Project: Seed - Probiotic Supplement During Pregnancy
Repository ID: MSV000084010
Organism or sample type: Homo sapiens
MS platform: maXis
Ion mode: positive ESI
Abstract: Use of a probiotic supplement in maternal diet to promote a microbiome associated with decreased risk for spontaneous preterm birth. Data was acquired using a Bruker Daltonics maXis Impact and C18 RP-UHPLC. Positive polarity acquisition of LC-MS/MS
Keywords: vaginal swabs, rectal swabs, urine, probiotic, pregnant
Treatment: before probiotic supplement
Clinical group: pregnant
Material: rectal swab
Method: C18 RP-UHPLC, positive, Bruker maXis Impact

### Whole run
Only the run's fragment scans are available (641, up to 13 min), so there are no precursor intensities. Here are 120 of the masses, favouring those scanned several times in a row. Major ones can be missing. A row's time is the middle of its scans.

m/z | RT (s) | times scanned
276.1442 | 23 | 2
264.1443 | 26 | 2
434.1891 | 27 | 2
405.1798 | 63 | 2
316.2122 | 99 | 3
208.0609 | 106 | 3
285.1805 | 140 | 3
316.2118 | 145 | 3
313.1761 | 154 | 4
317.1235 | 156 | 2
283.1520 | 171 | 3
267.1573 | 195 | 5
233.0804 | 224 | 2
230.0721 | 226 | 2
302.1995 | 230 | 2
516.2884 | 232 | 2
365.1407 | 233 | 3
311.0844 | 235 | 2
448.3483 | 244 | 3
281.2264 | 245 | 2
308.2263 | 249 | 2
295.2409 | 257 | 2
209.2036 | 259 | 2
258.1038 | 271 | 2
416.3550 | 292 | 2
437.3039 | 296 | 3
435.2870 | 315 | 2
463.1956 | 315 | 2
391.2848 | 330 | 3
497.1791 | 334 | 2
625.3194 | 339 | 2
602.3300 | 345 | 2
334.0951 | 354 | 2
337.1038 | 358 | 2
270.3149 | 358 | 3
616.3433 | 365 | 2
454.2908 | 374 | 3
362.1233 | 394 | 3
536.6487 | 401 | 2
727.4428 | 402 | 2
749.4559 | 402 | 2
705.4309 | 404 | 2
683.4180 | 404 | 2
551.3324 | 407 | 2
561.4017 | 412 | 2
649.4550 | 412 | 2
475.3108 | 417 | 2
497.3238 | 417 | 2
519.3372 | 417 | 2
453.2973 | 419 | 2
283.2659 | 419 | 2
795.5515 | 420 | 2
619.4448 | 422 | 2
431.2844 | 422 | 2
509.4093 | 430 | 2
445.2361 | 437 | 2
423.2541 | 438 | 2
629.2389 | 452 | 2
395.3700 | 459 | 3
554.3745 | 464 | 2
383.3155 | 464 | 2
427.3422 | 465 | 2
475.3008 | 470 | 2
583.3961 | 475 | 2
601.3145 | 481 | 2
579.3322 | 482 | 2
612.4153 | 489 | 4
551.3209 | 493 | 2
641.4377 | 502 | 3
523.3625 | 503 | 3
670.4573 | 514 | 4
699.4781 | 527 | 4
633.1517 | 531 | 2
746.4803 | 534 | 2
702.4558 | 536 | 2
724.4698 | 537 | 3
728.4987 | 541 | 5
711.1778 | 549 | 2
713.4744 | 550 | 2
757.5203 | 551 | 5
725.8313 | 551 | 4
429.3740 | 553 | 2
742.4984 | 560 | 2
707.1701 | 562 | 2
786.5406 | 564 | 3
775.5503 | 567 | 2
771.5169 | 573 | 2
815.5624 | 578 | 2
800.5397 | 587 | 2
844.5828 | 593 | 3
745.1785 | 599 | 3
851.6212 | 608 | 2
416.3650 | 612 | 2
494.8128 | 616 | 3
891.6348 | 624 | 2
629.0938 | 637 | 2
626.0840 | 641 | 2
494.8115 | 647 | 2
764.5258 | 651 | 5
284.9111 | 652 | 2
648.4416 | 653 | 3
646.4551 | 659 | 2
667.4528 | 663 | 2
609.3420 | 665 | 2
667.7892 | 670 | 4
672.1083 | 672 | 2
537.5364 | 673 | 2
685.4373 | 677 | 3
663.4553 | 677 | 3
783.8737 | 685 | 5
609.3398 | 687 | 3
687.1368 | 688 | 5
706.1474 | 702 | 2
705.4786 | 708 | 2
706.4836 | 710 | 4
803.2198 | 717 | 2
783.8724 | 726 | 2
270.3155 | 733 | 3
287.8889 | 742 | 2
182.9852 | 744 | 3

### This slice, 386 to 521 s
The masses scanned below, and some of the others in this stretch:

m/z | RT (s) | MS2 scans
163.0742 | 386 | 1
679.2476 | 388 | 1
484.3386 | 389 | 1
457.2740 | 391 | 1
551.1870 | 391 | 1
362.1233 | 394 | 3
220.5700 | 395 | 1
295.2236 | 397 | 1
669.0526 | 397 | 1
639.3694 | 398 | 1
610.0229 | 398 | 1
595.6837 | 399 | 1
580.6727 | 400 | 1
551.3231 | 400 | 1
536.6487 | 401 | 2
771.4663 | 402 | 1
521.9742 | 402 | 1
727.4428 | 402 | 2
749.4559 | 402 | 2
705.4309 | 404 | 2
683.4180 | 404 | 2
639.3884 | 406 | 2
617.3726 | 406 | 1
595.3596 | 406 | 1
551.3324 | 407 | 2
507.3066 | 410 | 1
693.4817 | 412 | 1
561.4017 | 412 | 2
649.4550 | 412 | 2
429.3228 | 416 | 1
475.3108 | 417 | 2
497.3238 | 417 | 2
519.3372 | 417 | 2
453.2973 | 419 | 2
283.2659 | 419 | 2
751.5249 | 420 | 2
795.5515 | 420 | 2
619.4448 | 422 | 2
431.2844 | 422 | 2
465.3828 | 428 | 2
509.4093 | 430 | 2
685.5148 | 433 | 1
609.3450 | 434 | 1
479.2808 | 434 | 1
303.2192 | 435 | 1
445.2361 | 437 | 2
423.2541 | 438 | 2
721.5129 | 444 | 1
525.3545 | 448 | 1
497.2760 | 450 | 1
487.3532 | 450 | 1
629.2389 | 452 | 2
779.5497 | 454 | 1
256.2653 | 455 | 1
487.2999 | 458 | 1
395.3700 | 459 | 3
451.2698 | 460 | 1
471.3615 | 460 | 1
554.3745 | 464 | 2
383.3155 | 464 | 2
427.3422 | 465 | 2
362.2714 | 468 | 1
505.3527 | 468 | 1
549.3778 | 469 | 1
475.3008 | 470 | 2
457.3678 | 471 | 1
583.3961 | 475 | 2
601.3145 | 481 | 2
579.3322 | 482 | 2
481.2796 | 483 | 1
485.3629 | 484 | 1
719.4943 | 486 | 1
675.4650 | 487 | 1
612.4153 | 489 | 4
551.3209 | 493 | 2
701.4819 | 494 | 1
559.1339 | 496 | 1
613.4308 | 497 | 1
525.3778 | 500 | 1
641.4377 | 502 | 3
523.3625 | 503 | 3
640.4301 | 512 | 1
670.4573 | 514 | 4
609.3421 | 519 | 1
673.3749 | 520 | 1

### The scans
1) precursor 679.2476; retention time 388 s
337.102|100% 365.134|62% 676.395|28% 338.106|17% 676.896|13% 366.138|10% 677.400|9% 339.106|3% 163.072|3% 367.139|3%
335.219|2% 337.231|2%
Formula: undetermined. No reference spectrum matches.

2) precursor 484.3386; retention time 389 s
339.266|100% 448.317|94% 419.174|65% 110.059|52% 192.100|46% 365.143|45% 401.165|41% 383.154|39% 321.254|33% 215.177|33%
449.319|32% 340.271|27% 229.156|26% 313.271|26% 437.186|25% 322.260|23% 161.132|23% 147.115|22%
Precursor loses 2 H2O to 448.317. Formula: undetermined. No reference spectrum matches.

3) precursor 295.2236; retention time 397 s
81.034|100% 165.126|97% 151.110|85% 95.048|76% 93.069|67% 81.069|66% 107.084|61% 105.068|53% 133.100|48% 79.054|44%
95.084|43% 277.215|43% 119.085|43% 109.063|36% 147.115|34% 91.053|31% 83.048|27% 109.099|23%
By mass alone: 81.069 C6H9+. Formula: undetermined. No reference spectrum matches.

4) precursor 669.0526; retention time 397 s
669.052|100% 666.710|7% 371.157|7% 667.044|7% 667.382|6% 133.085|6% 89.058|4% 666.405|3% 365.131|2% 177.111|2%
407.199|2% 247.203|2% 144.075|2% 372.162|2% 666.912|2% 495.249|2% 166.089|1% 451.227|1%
Formula: undetermined. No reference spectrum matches.

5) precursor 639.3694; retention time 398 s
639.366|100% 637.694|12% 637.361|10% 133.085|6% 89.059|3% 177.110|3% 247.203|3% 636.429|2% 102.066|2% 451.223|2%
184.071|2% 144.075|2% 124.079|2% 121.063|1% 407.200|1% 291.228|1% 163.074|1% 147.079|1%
By mass alone: 102.066 C3H8N3O+, 89.059 C4H9O2+. Commonly read as 89.059 (polyethylene glycol unit), though other structures fit. Formula: undetermined. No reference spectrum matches.

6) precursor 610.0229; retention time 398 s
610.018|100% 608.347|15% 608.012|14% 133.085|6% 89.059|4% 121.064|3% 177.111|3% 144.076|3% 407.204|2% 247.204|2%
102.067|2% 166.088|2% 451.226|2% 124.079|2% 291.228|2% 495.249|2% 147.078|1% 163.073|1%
By mass alone: 144.076 C5H10N3O2+, 89.059 C4H9O2+. Commonly read as 89.059 (polyethylene glycol unit), though other structures fit. Formula: undetermined. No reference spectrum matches.

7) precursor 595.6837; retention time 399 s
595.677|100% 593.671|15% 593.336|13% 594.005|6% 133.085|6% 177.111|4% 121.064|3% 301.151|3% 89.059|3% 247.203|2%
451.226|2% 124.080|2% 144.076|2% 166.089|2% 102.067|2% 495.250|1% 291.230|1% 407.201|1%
By mass alone: 144.076 C5H10N3O2+, 89.059 C4H9O2+. Commonly read as 89.059 (polyethylene glycol unit), though other structures fit. Formula: undetermined. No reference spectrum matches.

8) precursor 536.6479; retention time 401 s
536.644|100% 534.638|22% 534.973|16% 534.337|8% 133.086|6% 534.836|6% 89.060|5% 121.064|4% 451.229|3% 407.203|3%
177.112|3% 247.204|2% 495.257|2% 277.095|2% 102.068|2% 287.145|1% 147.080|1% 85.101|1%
Reads as inorganic or metal-containing ion. A better scan would help confirm this. Estimated probability 0.70.

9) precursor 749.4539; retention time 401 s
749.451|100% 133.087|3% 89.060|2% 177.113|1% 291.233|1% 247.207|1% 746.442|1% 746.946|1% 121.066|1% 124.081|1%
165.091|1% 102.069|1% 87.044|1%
By mass alone: 133.087 C6H13O3+, 121.066 C8H9O+, 89.060 C4H9O2+, 87.044 C4H7O2+. Commonly read as 133.087 (polyethylene glycol unit), 89.060 (polyethylene glycol unit), though other structures fit. Tentative formulas, best first: C34H69O17+, score 0.16. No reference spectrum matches.

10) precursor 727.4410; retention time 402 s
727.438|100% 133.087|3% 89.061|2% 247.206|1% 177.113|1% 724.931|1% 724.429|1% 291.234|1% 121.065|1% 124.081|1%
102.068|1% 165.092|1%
By mass alone: 133.087 C6H13O3+, 89.061 C4H9O2+. Commonly read as 133.087 (polyethylene glycol unit), 89.061 (polyethylene glycol unit), though other structures fit. Formula: undetermined. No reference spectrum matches.

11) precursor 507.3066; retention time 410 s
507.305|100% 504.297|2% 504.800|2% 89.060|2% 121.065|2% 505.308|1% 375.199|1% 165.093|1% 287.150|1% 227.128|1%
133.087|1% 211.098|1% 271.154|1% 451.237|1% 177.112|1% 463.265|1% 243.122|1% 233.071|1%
By mass alone: 133.087 C6H13O3+, 89.060 C4H9O2+. Commonly read as 133.087 (polyethylene glycol unit), 89.060 (polyethylene glycol unit), though other structures fit. Formula: undetermined. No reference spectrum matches.

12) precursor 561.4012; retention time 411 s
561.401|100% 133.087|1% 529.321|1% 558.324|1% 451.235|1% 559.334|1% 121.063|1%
Tentative composition C28H58NaO9+. A better scan would help confirm this.

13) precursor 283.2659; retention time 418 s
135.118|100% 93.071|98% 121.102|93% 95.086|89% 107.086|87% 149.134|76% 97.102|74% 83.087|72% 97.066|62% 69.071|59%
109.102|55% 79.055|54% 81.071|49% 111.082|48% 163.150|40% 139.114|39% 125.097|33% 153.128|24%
C18H35O2+; most likely C18H34O2 as [M+H]+. No structure assigned. Estimated probability 0.86. Likely class: Fatty Acyls.
Annotated peaks: 153.128 C10H17O+ (C8H18O lost) | 149.134 C11H17+ | 135.118 C10H15+ | 125.097 C8H13O+ (C10H22O lost) | 121.102 C9H13+ | 111.082 C7H11O+ (C11H24O lost) | 109.102 C8H13+ (C10H22O2 lost) | 107.086 C8H11+ | 97.102 C7H13+ (C11H22O2 lost) | 97.066 C6H9O+ (C12H26O lost) | 95.086 C7H11+ (C11H24O2 lost) | 93.071 C7H9+ | 81.071 C6H9+ | 79.055 C6H7+ | 69.071 C5H9+

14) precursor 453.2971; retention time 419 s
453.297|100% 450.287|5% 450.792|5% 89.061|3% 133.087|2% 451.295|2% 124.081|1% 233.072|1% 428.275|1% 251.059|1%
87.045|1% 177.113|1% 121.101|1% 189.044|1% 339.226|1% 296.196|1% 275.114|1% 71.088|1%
By mass alone: 133.087 C6H13O3+, 121.101 C9H13+, 89.061 C4H9O2+, 87.045 C4H7O2+. Commonly read as 133.087 (polyethylene glycol unit), 89.061 (polyethylene glycol unit), though other structures fit. Formula: undetermined. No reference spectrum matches.

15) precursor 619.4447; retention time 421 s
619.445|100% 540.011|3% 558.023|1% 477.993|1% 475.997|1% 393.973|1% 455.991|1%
Tentative composition C31H64NaO10+. Another ion of the same compound would help confirm this.

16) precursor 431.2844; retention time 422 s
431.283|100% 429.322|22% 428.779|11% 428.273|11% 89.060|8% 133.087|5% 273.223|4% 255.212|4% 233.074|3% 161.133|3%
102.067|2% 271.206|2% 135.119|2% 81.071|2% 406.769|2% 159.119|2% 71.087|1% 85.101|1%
By mass alone: 161.133 C12H17+, 133.087 C6H13O3+, 89.060 C4H9O2+, 85.101 C6H13+, 71.087 C5H11+. Commonly read as 133.087 (polyethylene glycol unit), 89.060 (polyethylene glycol unit), though other structures fit. Formula: undetermined. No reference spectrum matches.

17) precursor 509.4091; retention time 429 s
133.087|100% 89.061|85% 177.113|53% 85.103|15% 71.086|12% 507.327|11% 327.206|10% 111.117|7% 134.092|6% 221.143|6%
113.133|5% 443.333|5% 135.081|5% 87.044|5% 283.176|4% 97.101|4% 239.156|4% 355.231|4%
Tentative composition C27H57O8+. Estimated probability 0.52.
Annotated peaks: 283.176 C12H27O7+ | 135.081 C9H11O+ | 113.133 C8H17+ | 111.117 C8H15+ | 97.101 C7H13+ | 87.044 C4H7O2+ | 71.086 C5H11+
Ranked candidates for C27H56O8 [M+H]+: CCCCCCCCCCCCCOCCOCCOCCOCCOCCOCCOCCO, p=0.21 | CC(C)CCCCCCCCCCOCCOCCOCCOCCOCCOCCOCCO, p=0.04 | something else, p=0.75

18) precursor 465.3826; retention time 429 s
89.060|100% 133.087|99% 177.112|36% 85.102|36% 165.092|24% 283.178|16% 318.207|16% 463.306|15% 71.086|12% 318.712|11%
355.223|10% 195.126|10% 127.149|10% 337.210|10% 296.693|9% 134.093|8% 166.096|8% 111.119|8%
Tentative composition C25H53O7+. A better scan would help confirm this.

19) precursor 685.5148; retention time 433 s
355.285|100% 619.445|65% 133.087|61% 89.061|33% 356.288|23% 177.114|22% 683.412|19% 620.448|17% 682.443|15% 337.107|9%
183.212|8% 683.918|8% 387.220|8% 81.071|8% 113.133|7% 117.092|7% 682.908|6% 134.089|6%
By mass alone: 133.087 C6H13O3+, 117.092 C6H13O2+, 113.133 C8H17+, 81.071 C6H9+. Commonly read as 133.087 (polyethylene glycol unit), though other structures fit. Formula: undetermined. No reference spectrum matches.

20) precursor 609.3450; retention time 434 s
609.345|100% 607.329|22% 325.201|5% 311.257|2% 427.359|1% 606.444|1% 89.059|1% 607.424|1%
Tentative composition C34H50NaO8+.

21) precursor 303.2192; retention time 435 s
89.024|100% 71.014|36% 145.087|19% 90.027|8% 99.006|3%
[M+H]+ of C16H30O5; best candidate, uncertain: dibutyl 2-butoxybutanedioate, CCCCOC(=O)CC(OCCCC)C(=O)OCCCC. Estimated probability 0.59.
Annotated peaks: 145.087 C7H13O3+ (C9H18O2 lost) | 89.024 C3H5O3+
Ranked candidates for C16H30O5 [M+H]+: dibutyl 2-butoxybutanedioate, CCCCOC(=O)CC(OCCCC)C(=O)OCCCC, p=0.59 | bis(2-methylpropyl) 2-(2-methylpropoxy)butanedioate, CC(C)COC(=O)CC(OCC(C)C)C(=O)OCC(C)C, p=0.09 | something else, p=0.32

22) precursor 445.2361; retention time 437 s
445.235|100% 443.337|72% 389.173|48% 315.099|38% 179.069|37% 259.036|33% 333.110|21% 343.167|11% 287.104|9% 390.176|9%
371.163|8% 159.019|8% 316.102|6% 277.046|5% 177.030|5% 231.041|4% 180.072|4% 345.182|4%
Tentative composition C20H39NaO7P+. Estimated probability 0.90.
Annotated peaks: 445.235 C20H39NaO7P+ precursor | 389.173 C16H31NaO7P+ (C4H8 lost) | 333.110 C12H23NaO7P+ (C8H16 lost) | 315.099 C12H21NaO6P+ (C8H18O lost) | 287.104 C11H21NaO5P+ (C9H18O2 lost) | 277.046 C8H15NaO7P+ (C12H24 lost) | 259.036 C8H13NaO6P+ (C12H26O lost) | 179.069 C8H12NaO3+ | 159.019 C4H9NaO3P+

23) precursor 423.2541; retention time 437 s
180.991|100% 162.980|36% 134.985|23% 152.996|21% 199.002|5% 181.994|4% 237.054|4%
[M+H]+ of C20H39O7P; best candidate, uncertain: dibutyl 2-dibutoxyphosphorylbutanedioate, CCCCOC(=O)CC(C(=O)OCCCC)P(=O)(OCCCC)OCCCC. Estimated probability 0.64.
Annotated peaks: 237.054 C8H14O6P+ (C12H26O lost) | 180.991 C4H6O6P+ | 162.980 C4H4O5P+ | 152.996 C3H6O5P+ | 134.985 C3H4O4P+
Ranked candidates for C20H39O7P [M+H]+: dibutyl 2-dibutoxyphosphorylbutanedioate, CCCCOC(=O)CC(C(=O)OCCCC)P(=O)(OCCCC)OCCCC, p=0.64 | something else, p=0.36

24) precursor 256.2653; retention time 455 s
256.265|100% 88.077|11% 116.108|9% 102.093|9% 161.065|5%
C16H34NO+; most likely C16H33NO as [M+H]+. No structure assigned. Estimated probability 0.84.
Annotated peaks: 256.265 C16H34NO+ precursor | 116.108 C6H14NO+ (C10H20 lost) | 88.077 C4H10NO+ (C12H24 lost)
Ranked candidates for C16H33NO [M+H]+: Palmitamide, CCCCCCCCCCCCCCCC(N)=O, p=0.33 | something else, p=0.67

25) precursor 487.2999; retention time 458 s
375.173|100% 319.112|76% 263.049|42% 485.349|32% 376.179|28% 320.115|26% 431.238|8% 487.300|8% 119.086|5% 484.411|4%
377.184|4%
[M+H]+ of C29H43O4P; best candidate, uncertain: CC(C)(C)c1cc2c(c(C(C)(C)C)c1)OP(=O)(O)Oc1c(cc(C(C)(C)C)cc1C(C)(C)C)C2. Estimated probability 0.57.
Annotated peaks: 487.300 C29H44O4P+ precursor | 431.238 C25H36O4P+ (C4H8 lost) | 375.173 C21H28O4P+ (C8H16 lost) | 319.112 C17H20O4P+ (C12H24 lost) | 119.086 C9H11+
Ranked candidates for C29H43O4P [M+H]+: CC(C)(C)c1cc2c(c(C(C)(C)C)c1)OP(=O)(O)Oc1c(cc(C(C)(C)C)cc1C(C)(C)C)C2, p=0.57 | something else, p=0.43

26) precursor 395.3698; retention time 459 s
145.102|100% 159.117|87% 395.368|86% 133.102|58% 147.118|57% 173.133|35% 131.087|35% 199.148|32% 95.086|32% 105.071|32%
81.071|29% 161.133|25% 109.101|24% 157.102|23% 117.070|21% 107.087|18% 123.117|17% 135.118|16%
C29H47+; most likely C29H50O2 as [M+H-2H2O]+. No structure assigned. Estimated probability 0.90.
Annotated peaks: 395.368 C29H47+ precursor | 199.148 C15H19+ (C14H28 lost) | 173.133 C13H17+ | 161.133 C12H17+ | 159.117 C12H15+ | 157.102 C12H13+ | 147.118 C11H15+ | 145.102 C11H13+ | 135.118 C10H15+ | 133.102 C10H13+ | 123.117 C9H15+ | 117.070 C9H9+ | 109.101 C8H13+ | 107.087 C8H11+ | 105.071 C8H9+ | 95.086 C7H11+

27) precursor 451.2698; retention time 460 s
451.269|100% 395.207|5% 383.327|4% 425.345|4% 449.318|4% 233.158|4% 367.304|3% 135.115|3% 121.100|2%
Tentative composition C25H39O7+. A better scan would help confirm this.

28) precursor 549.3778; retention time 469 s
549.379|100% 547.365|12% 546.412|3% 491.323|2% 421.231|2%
Tentative composition C32H53O7+.

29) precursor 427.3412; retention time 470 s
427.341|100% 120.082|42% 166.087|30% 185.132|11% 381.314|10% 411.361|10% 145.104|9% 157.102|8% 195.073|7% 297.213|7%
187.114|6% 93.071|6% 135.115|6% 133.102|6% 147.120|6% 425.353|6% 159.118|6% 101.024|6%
By mass alone: 157.102 C12H13+, 133.102 C10H13+, 120.082 C8H10N+, 101.024 C4H5O3+, 93.071 C7H9+. Commonly read as 120.082 (phenylalanine immonium), though other structures fit. Formula: undetermined. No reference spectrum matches.

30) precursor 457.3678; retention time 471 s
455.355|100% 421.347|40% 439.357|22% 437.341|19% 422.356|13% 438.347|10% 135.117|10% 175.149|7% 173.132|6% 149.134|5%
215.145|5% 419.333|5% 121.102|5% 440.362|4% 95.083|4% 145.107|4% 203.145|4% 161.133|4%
Tentative composition C30H49O3+. A better scan would help confirm this.

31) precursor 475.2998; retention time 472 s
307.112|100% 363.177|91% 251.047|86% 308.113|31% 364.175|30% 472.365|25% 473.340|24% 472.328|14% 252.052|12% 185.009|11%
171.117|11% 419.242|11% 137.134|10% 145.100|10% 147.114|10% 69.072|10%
Ion formula C28H44O4P+; adduct and structure open. A better scan would help confirm this. Much of the strong signal is not assigned to this ion.

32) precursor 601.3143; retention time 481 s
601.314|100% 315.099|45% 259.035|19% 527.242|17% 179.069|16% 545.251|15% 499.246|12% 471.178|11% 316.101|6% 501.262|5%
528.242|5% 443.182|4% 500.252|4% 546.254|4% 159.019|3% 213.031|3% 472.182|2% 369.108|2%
Tentative composition C28H51NaO10P+. A better scan would help confirm this. Estimated probability 0.81.
Annotated peaks: 601.314 C28H51NaO10P+ precursor | 545.251 C24H43NaO10P+ (C4H8 lost) | 527.242 C24H41NaO9P+ (C4H10O lost) | 471.178 C20H33NaO9P+ (C8H18O lost) | 443.182 C19H33NaO8P+ (C9H18O2 lost) | 369.108 C15H23NaO7P+ | 179.069 C8H12NaO3+ | 159.019 C4H9NaO3P+

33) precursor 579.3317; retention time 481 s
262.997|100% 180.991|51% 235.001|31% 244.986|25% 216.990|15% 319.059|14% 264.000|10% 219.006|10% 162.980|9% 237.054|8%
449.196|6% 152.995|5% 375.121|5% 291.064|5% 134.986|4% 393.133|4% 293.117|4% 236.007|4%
Tentative composition C28H52O10P+.

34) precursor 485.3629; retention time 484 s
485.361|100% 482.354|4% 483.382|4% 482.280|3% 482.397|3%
Tentative composition C31H49O4+.

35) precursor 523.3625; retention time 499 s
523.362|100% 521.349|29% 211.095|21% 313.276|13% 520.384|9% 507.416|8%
Tentative composition C28H52NaO7+. A better scan would help confirm this.

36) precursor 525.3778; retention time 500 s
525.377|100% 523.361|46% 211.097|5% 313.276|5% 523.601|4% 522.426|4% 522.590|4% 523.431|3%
C28H54NaO7+; most likely C28H54O7 as [M+Na]+. No structure assigned.

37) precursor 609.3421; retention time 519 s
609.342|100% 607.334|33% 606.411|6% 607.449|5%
Reads as siloxane background ion. A better scan would help confirm this. Estimated probability 0.93.

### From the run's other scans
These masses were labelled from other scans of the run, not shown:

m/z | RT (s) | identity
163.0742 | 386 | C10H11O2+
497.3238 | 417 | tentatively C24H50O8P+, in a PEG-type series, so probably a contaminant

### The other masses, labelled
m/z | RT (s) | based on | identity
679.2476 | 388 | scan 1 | unlabelled
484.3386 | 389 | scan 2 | unlabelled
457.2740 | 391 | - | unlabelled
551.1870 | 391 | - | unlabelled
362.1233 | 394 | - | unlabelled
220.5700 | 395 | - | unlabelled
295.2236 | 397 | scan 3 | unlabelled
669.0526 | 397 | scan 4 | unlabelled
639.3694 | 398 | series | probably a PEG-type polymer or detergent, one of a series with steps of C2H4O
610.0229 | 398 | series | probably a PEG-type polymer or detergent, one of a series with steps of C2H4O
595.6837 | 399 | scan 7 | unlabelled
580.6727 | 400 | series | probably a PEG-type polymer or detergent, one of a series with steps of C2H4O
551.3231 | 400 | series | probably a PEG-type polymer or detergent, one of a series with steps of C2H4O
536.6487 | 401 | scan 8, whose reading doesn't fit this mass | probably a PEG-type polymer or detergent, one of a series with steps of C2H4O
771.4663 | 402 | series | probably a PEG-type polymer or detergent, one of a series with steps of C2H4O
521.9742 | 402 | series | probably a PEG-type polymer or detergent, one of a series with steps of C2H4O
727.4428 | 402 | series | probably a PEG-type polymer or detergent, one of a series with steps of C2H4O
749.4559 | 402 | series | probably a PEG-type polymer or detergent, one of a series with steps of C2H4O
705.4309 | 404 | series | probably a PEG-type polymer or detergent, one of a series with steps of C2H4O
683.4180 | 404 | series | probably a PEG-type polymer or detergent, one of a series with steps of C2H4O
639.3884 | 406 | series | probably a PEG-type polymer or detergent, one of a series with steps of C2H4O
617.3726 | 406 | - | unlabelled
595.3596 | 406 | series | probably a PEG-type polymer or detergent, one of a series with steps of C2H4O
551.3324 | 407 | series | probably a PEG-type polymer or detergent, one of a series with steps of C2H4O
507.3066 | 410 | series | probably a PEG-type polymer or detergent, one of a series with steps of C2H4O
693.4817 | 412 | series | probably a PEG-type polymer or detergent, one of a series with steps of C2H4O
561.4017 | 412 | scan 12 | tentatively C28H58NaO9+, in a PEG-type series, so probably a contaminant
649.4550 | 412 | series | probably a PEG-type polymer or detergent, one of a series with steps of C2H4O
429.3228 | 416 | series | probably a PEG-type polymer or detergent, one of a series with steps of C2H4O
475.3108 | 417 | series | probably a PEG-type polymer or detergent, one of a series with steps of C2H4O
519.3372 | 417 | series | probably a PEG-type polymer or detergent, one of a series with steps of C2H4O
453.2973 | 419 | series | probably a PEG-type polymer or detergent, one of a series with steps of C2H4O
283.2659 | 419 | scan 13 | probably C18H34O2 [M+H]+
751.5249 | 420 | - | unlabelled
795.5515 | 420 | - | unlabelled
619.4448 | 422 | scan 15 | tentatively C31H64NaO10+
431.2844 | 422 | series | probably a PEG-type polymer or detergent, one of a series with steps of C2H4O
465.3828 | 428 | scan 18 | tentatively C25H53O7+
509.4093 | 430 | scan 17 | tentatively C27H57O8+
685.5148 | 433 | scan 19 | unlabelled
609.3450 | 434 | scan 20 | tentatively C34H50NaO8+
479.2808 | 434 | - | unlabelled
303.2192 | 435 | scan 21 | tentatively dibutyl 2-butoxybutanedioate, C16H30O5 [M+H]+, usually a lab contaminant
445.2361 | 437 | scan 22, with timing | probably [M+Na]+ of the molecule that gives 423.2541 (tentatively dibutyl 2-dibutoxyphosphorylbutanedioate), usually a lab contaminant
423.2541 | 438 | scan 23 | tentatively dibutyl 2-dibutoxyphosphorylbutanedioate, C20H39O7P [M+H]+, usually a lab contaminant
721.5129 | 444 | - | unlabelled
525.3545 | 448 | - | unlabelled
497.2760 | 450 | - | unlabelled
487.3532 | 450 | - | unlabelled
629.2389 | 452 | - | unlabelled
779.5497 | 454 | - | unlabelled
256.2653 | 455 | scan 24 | probably C16H33NO [M+H]+
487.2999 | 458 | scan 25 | tentatively CC(C)(C)c1cc2c(c(C(C)(C)C)c1)OP(=O)(O)Oc1c(cc(C(C)(C)C)cc1C(C)(C)C)C2, C29H43O4P [M+H]+, usually a lab contaminant
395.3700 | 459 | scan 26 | probably C29H50O2 [M+H-2H2O]+
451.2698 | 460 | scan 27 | tentatively C25H39O7+
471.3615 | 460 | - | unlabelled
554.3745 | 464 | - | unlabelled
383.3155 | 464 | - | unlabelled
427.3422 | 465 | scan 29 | unlabelled
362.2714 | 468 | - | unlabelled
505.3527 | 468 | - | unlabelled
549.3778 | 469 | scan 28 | tentatively C32H53O7+
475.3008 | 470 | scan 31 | probably C28H44O4P+ (the spectrum may be mixed)
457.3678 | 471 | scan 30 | tentatively C30H49O3+
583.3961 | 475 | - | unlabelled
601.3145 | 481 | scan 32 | tentatively C28H51NaO10P+
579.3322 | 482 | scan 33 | tentatively C28H52O10P+
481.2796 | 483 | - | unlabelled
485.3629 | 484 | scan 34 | tentatively C31H49O4+
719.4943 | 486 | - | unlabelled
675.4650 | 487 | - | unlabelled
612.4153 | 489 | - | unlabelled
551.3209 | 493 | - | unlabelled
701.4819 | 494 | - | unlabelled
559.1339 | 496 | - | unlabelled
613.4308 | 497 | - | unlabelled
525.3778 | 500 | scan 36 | probably C28H54O7 [M+Na]+
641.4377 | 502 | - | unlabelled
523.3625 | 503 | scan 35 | tentatively C28H52NaO7+
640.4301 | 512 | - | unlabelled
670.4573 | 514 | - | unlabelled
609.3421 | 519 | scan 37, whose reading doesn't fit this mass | unlabelled
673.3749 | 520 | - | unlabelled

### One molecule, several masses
- At 438 s, 2 masses probably come from one molecule, tentatively dibutyl 2-dibutoxyphosphorylbutanedioate (C20H39O7P), usually a lab contaminant: 423.2541 [M+H]+ and 445.2361 [M+Na]+.